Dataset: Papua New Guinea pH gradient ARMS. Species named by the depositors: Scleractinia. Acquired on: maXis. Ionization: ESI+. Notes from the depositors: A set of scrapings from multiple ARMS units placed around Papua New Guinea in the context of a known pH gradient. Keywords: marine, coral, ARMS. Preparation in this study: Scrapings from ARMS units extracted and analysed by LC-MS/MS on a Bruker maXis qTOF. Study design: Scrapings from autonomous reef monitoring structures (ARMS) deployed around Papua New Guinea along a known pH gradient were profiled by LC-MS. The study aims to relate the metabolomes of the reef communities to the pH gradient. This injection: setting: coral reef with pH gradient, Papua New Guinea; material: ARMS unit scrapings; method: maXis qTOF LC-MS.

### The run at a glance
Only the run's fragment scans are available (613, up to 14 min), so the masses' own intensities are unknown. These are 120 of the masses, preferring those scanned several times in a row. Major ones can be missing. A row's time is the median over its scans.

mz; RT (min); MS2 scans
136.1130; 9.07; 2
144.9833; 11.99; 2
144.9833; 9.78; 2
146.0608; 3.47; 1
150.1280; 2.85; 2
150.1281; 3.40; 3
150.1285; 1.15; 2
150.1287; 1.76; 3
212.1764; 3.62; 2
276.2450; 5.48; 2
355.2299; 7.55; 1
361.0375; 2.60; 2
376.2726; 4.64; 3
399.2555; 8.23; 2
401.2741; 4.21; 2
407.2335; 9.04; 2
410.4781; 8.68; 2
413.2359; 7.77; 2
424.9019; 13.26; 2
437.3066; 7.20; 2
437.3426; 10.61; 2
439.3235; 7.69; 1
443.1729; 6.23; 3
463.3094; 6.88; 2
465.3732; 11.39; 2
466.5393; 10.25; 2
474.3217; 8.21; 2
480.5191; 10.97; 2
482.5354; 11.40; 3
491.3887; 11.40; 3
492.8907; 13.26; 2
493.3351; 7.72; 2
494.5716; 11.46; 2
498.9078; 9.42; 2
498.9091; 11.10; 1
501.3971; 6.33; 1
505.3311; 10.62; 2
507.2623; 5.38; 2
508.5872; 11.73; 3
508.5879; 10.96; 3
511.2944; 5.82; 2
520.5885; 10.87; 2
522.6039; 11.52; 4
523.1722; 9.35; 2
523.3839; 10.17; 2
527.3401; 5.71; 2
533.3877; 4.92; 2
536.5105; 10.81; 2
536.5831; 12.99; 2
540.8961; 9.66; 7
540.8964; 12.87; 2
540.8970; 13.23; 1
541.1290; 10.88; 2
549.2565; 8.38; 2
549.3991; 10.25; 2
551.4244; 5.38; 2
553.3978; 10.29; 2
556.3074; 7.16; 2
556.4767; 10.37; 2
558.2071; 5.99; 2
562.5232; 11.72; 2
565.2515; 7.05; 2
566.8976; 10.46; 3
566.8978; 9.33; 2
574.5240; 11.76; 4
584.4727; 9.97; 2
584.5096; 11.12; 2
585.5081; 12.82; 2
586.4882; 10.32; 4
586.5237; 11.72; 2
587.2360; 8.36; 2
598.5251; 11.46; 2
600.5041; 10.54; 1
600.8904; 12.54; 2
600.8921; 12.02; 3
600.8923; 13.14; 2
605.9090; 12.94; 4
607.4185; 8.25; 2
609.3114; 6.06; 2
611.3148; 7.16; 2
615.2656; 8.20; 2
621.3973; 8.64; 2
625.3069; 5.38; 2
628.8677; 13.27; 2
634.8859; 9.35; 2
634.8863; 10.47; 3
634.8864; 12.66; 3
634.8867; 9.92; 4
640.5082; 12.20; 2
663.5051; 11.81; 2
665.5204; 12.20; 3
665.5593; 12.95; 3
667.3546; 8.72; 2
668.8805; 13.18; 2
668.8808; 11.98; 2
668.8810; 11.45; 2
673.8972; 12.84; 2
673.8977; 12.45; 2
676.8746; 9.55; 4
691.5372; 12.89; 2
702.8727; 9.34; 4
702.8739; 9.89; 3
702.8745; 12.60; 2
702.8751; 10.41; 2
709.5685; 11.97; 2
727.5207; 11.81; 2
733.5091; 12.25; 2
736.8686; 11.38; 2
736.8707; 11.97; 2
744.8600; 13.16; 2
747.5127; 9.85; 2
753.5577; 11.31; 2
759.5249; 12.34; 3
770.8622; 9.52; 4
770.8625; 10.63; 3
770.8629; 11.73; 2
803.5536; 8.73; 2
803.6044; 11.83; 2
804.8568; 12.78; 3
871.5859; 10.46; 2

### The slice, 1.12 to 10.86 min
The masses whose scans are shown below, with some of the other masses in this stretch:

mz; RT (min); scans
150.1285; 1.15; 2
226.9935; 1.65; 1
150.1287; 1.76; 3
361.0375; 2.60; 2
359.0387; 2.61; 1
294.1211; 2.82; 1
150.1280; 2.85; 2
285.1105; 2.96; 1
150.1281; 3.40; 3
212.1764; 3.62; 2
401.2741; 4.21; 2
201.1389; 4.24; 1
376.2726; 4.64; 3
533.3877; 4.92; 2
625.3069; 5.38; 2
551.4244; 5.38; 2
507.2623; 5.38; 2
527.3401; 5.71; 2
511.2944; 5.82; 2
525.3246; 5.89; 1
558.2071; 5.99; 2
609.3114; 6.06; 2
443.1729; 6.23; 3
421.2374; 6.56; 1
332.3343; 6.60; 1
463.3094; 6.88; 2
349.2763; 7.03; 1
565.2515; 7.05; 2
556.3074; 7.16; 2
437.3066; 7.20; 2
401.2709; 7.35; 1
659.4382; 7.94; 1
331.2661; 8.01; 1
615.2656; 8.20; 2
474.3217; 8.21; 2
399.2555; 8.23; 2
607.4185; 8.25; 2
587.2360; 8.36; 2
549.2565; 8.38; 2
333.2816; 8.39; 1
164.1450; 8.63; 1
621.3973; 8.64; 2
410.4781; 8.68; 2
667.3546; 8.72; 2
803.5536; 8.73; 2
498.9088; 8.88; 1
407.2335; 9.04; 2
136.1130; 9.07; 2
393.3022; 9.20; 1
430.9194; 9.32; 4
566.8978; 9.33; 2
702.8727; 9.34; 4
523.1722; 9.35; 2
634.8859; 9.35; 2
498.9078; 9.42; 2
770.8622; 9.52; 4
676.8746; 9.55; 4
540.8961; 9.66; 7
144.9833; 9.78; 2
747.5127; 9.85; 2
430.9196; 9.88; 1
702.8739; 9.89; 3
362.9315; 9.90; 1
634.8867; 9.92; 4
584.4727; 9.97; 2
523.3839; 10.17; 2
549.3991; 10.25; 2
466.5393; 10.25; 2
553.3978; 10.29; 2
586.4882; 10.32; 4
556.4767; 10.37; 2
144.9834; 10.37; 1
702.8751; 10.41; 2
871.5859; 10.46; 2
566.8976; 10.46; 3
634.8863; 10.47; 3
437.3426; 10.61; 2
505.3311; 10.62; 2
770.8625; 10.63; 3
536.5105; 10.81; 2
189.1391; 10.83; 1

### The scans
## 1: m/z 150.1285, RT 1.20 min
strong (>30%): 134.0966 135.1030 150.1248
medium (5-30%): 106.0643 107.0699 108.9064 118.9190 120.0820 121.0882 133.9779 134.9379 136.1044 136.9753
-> Ion formula probably C10H16N+. A better scan would help confirm this.
Peaks:
106.0643 = C7H8N+
120.0820 = C8H10N+
134.0966 = C9H12N+

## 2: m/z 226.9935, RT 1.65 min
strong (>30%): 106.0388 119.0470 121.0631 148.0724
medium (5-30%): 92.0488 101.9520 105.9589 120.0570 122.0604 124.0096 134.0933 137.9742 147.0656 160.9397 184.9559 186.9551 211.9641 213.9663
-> Ion formula probably C7H8BrN4+. A better scan would help confirm this. Much of the strong signal is not assigned to this ion.

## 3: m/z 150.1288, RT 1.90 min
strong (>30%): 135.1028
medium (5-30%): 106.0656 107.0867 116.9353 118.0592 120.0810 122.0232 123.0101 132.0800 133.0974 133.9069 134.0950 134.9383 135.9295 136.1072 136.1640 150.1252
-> Ion formula probably C10H16N+.
Peaks:
106.0656 = C7H8N+
107.0867 = C8H11+
120.0810 = C8H10N+
134.0950 = C9H12N+

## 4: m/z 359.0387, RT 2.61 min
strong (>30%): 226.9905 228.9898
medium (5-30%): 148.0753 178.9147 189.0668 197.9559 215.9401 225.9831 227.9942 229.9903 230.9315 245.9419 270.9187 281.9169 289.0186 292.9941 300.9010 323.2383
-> Ion formula probably C12H16BrN4O4+. A better scan would help confirm this.
Peaks:
148.0753 = C9H10NO+
189.0668 = C10H9N2O2+
197.9559 = C7H5BrNO+
215.9401 = C5H3BrN3O2+
289.0186 = C10H14BrN2O3+
Chance of each structure for C12H15BrN4O4 [M+H]+:
CNc1ncnc2c1c(Br)cn2C1OC(CO)C(O)C1O: 0.21
other: 0.79

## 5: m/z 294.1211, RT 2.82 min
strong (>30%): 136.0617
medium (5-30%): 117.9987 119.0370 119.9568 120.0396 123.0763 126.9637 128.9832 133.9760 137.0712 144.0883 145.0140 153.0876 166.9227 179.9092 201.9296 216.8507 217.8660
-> Ion C12H16N5O4+, likely [M+H]+ of C12H15N5O4; structure open. A better scan would help confirm this.
Peaks:
123.0763 = C3H11N2O3+
137.0712 = C7H9N2O+
Chance of each structure for C12H15N5O4 [M+H]+:
COC(=O)C1CC(n2cnc3c(N)ncnc32)OC1CO: 0.19
CC(=O)OC1CC(n2cnc3c(N)ncnc32)OC1CO: 0.03
other: 0.78

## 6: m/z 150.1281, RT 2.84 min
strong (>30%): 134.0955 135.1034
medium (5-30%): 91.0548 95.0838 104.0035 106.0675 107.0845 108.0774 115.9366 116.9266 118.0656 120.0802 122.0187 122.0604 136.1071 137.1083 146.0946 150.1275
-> Ion formula C10H16N+; adduct and structure open. A better scan would help confirm this.
Peaks:
91.0548 = C7H7+
95.0838 = C7H11+
107.0845 = C8H11+
120.0802 = C8H10N+
134.0955 = C9H12N+
150.1275 = C10H16N+ (precursor)

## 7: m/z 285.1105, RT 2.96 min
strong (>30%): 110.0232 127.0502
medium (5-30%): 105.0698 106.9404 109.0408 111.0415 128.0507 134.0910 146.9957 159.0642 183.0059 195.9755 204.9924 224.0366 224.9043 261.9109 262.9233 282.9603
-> Ion formula probably C12H17N2O6+.
Peaks:
105.0698 = C8H9+
109.0408 = C5H5N2O+
110.0232 = C5H4NO2+
127.0502 = C5H7N2O2+
159.0642 = C7H11O4+

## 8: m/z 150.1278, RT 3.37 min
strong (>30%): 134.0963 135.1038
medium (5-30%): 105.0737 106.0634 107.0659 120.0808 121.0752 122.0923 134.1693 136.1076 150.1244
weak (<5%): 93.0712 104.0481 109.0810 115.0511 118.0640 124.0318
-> Ion formula C10H16N+; adduct and structure open. A better scan would help confirm this.
Peaks:
93.0712 = C7H9+
106.0634 = C7H8N+
120.0808 = C8H10N+
134.0963 = C9H12N+

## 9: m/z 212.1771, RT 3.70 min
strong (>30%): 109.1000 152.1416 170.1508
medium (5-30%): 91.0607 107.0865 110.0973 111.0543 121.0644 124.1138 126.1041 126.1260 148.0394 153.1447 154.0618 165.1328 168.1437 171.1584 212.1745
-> Ion formula probably C11H22N3O+. A better scan would help confirm this.
Peaks:
107.0865 = C8H11+
109.1000 = C8H13+
110.0973 = C7H12N+
111.0543 = C5H7N2O+
126.1260 = C8H16N+
152.1416 = C10H18N+
212.1745 = C11H22N3O+ (precursor)
Chance of each structure for C11H21N3O [M+H]+:
6-epi-monanchorin, CCCCCC1OC2CCC1NC(=N)N2: 0.22
5-pentyl-9-oxa-2,4-diazabicyclo[4.2.1]non-2-en-3-amine, CCCCCC1N=C(N)NC2CCC1O2: 0.07
other: 0.71

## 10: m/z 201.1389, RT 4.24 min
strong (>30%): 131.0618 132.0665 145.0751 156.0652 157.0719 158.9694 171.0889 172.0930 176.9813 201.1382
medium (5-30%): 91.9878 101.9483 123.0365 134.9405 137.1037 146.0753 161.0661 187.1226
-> Ion formula probably C13H17N2+. Much of the strong signal is not assigned to this ion.

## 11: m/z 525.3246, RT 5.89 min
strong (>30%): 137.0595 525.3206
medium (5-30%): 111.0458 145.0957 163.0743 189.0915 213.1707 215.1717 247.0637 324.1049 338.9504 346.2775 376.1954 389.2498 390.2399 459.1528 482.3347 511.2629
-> Ion formula probably C30H46NaO6+. A better scan would help confirm this. Much of the strong signal is not assigned to this ion.

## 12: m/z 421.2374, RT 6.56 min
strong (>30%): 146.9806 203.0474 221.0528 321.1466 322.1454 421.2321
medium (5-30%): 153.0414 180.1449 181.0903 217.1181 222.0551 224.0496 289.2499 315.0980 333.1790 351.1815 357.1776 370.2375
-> [M+Na]+ of C18H39O7P; best candidate, uncertain: Tri(butoxyethyl)phosphate, CCCCOCCOP(=O)(OCCOCCCC)OCCOCCCC.

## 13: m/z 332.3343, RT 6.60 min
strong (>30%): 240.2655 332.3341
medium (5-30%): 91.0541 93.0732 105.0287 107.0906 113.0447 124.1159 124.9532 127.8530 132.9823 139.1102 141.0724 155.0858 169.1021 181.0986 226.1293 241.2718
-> Tentatively Benzyl-dimethyl-tetradecylammonium, CCCCCCCCCCCCCC[N+](C)(C)Cc1ccccc1 or a related isomer (C23H42N, [M]+). Much of the strong signal is not assigned to this ion.

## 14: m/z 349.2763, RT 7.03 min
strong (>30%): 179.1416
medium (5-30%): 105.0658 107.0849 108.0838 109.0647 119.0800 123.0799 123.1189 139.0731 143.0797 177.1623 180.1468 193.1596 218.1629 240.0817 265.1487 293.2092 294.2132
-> Ion formula probably C22H37O3+.
Peaks:
107.0849 = C8H11+
109.0647 = C7H9O+
123.0799 = C8H11O+
139.0731 = C8H11O2+
177.1623 = C13H21+
179.1416 = C12H19O+
193.1596 = C13H21O+
293.2092 = C18H29O3+
Chance of each structure for C22H36O3 [M+H]+:
12,15-Epoxy-13,14-dimethyleicosa-10,12,14-trienoic acid, CCCCCc1oc(C=CCCCCCCCCC(=O)O)c(C)c1C: 0.09
CCCC=Cc1oc(CCCCCCCCCCC(=O)O)c(C)c1C: 0.06
other: 0.85

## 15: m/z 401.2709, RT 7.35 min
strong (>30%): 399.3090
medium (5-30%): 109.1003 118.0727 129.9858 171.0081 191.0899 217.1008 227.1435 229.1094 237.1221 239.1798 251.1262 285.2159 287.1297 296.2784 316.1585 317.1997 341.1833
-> Ion formula probably C23H38NaO4+. Another ion of the same compound would help confirm this. Much of the strong signal is not assigned to this ion.

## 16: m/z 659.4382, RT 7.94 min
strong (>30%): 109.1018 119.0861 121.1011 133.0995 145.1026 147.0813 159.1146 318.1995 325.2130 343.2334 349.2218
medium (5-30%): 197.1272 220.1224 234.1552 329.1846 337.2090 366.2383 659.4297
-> [M+H]+ of C42H58O6; best candidate, uncertain: Fucoxanthin, CC(=O)OC1CC(C)(C)C(=C=CC(C)=CC=CC(C)=CC=CC=C(C)C=CC=C(C)C(=O)CC23OC2(C)CC(O)CC3(C)C)C(C)(O)C1. A better scan would help confirm this.
Peaks:
109.1018 = C8H13+
119.0861 = C9H11+
121.1011 = C9H13+
133.0995 = C10H13+
145.1026 = C11H13+
147.0813 = C10H11O+
159.1146 = C12H15+
325.2130 = C22H29O2+
659.4297 = C42H59O6+ (precursor)
Chance of each structure for C42H58O6 [M+H]+:
Fucoxanthin, CC(=O)OC1CC(C)(C)C(=C=CC(C)=CC=CC(C)=CC=CC=C(C)C=CC=C(C)C(=O)CC23OC2(C)CC(O)CC3(C)C)C(C)(O)C1: 0.50
CC(=O)OC1CC(O)C(=C=C(C)C(C)=CC=CC(C)=CC=CC=C(C)C=CC=C(C)C(=O)CC23OC2(C)CC(O)CC3(C)C)C(C)(C)C1: 0.03
other: 0.47

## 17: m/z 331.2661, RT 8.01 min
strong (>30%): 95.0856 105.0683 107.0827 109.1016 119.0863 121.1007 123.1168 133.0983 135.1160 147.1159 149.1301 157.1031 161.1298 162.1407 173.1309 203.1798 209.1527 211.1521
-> Tentatively the lipid FA 22:5 (C22H34O2, [M+H]+).
Peaks:
95.0856 = C7H11+
105.0683 = C8H9+
109.1016 = C8H13+
119.0863 = C9H11+
121.1007 = C9H13+
123.1168 = C9H15+
135.1160 = C10H15+
147.1159 = C11H15+
173.1309 = C13H17+
203.1798 = C15H23+
209.1527 = C13H21O2+

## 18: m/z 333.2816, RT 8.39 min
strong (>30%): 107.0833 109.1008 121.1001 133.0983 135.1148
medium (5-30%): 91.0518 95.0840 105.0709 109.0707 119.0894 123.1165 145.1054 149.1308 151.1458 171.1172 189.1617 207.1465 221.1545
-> Ion formula probably C22H37O2+.
Peaks:
95.0840 = C7H11+
105.0709 = C8H9+
109.1008 = C8H13+
121.1001 = C9H13+
123.1165 = C9H15+
135.1148 = C10H15+
149.1308 = C11H17+
151.1458 = C11H19+
171.1172 = C13H15+
189.1617 = C14H21+
221.1545 = C14H21O2+
Chance of each structure for C22H36O2 [M+H]+:
Ganaxolone, CC(=O)C1CCC2C3CCC4CC(C)(O)CCC4(C)C3CCC12C: 0.07
other: 0.93

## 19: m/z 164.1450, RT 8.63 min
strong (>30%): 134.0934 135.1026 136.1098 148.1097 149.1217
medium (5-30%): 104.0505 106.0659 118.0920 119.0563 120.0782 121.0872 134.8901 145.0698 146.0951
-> Ion C11H18N+, likely [M+H]+ of C11H17N; structure open. Much of the strong signal is not assigned to this ion.

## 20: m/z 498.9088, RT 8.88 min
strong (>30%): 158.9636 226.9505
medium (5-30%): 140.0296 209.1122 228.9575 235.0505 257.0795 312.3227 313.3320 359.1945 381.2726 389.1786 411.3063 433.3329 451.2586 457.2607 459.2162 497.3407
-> Reads as inorganic or metal-containing ion. A better scan would help confirm this.

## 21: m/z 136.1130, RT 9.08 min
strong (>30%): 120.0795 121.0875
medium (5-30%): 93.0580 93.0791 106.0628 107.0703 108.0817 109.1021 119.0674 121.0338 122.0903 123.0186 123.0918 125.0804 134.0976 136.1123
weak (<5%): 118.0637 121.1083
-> Ion formula C9H14N+; adduct and structure open. A better scan would help confirm this.
Peaks:
108.0817 = C7H10N+
109.1021 = C8H13+
120.0795 = C8H10N+
136.1123 = C9H14N+ (precursor)

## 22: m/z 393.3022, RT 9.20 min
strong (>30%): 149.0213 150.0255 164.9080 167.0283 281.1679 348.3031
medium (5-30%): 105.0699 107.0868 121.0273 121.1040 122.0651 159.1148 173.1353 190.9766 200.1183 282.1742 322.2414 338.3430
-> Ion formula C22H42NaO4+; adduct and structure open. A better scan would help confirm this.

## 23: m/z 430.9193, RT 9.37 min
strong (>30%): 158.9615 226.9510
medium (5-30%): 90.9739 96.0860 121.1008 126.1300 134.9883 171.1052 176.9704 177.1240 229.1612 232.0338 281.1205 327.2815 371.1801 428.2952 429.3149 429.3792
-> Reads as inorganic or metal-containing ion. A better scan would help confirm this.

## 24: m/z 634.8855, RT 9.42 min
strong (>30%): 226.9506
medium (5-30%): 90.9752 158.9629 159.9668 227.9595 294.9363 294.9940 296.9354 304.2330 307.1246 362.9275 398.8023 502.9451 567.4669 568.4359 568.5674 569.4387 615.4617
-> Reads as inorganic or metal-containing ion. A better scan would help confirm this.

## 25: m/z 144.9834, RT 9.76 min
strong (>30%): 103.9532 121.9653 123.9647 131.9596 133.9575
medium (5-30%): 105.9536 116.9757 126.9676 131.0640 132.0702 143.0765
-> Reads as inorganic or metal-containing ion.

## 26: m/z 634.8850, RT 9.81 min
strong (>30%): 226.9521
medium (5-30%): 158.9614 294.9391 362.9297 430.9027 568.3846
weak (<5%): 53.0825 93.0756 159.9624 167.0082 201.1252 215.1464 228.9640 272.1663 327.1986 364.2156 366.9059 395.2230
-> Reads as inorganic or metal-containing ion.

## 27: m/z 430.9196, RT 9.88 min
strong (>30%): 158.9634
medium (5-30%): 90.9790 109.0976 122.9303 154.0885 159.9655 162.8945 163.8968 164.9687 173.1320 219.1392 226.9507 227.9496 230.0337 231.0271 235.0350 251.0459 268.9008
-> Reads as inorganic or metal-containing ion. A better scan would help confirm this.

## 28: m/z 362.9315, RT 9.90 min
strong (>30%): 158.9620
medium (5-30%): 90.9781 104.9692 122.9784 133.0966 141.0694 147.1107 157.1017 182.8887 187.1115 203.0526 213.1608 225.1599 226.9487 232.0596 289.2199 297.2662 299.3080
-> Reads as inorganic or metal-containing ion. A better scan would help confirm this.

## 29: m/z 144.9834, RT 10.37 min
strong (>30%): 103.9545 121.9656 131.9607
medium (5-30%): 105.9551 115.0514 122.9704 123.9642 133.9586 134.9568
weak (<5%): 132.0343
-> Ion formula probably C5H2N2NaS+. This spectrum alone may not be enough to confirm it. Much of the strong signal is not assigned to this ion.

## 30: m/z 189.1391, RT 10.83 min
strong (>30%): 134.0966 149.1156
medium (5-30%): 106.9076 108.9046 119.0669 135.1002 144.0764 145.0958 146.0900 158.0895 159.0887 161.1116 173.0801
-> Ion formula probably C12H17N2+. A better scan would help confirm this. Much of the strong signal is not assigned to this ion.

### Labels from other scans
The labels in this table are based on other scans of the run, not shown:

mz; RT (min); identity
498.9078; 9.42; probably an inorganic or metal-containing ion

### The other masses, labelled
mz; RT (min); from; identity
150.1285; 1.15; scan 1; tentatively C10H16N+
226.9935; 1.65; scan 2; tentatively C7H8BrN4+ (the spectrum may be mixed)
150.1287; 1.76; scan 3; tentatively C10H16N+
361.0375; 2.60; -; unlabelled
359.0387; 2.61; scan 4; tentatively C12H16BrN4O4+
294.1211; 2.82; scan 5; probably C12H15N5O4 [M+H]+
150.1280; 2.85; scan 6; probably C10H16N+
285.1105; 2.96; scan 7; tentatively C12H17N2O6+
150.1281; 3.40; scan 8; probably C10H16N+
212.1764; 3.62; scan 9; tentatively C11H22N3O+
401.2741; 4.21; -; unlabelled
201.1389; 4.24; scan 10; tentatively C13H17N2+ (the spectrum may be mixed)
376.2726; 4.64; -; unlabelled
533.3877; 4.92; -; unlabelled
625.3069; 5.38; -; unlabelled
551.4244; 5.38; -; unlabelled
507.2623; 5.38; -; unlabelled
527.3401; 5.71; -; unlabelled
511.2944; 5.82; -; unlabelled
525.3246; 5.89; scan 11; tentatively C30H46NaO6+ (the spectrum may be mixed)
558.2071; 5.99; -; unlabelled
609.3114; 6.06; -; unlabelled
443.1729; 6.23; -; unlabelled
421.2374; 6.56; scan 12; tentatively Tri(butoxyethyl)phosphate, C18H39O7P [M+Na]+, usually a lab contaminant
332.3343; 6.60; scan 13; tentatively Benzyl-dimethyl-tetradecylammonium or an isomer, C23H42N [M]+ (the spectrum may be mixed), usually a lab contaminant
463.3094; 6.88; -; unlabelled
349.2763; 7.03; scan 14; tentatively C22H37O3+
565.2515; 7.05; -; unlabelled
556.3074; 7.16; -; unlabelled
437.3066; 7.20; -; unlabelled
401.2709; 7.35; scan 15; tentatively C23H38NaO4+ (the spectrum may be mixed)
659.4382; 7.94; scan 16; tentatively Fucoxanthin, C42H58O6 [M+H]+
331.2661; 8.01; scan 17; tentatively FA 22:5, C22H34O2 [M+H]+
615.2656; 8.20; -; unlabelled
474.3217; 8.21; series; likely an ethoxylated polymer, one of a series 44.026 Da apart in neutral mass
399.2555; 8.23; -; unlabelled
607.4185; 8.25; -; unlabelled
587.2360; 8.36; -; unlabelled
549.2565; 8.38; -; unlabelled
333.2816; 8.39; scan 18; tentatively C22H37O2+
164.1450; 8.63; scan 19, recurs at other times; probably C11H17N [M+H]+ (the spectrum may be mixed) (perhaps background, or a peak's tail)
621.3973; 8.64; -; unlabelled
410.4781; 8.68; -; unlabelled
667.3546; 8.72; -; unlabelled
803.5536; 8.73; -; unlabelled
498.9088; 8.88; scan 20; probably an inorganic or metal-containing ion
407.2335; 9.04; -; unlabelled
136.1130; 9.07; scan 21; probably C9H14N+
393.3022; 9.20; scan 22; probably C22H42NaO4+
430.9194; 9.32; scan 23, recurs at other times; probably an inorganic or metal-containing ion (perhaps background, or a peak's tail)
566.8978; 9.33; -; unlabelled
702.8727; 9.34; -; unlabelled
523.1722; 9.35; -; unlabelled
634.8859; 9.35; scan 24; probably an inorganic or metal-containing ion
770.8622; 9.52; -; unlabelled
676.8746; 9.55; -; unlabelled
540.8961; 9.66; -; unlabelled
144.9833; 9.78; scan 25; probably an inorganic or metal-containing ion
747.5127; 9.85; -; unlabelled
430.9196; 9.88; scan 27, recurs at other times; probably an inorganic or metal-containing ion (perhaps background, or a peak's tail)
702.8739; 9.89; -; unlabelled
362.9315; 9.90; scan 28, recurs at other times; probably an inorganic or metal-containing ion (perhaps background, or a peak's tail)
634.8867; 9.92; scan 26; probably an inorganic or metal-containing ion
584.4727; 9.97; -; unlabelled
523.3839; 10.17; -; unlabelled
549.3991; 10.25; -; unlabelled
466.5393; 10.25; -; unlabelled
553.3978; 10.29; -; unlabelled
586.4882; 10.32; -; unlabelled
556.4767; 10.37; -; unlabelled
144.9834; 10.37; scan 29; tentatively C5H2N2NaS+ (the spectrum may be mixed)
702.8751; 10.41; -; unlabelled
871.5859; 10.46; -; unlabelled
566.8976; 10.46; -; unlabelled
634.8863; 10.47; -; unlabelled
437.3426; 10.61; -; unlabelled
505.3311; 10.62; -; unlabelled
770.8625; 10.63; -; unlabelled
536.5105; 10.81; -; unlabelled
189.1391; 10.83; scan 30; tentatively C12H17N2+ (the spectrum may be mixed)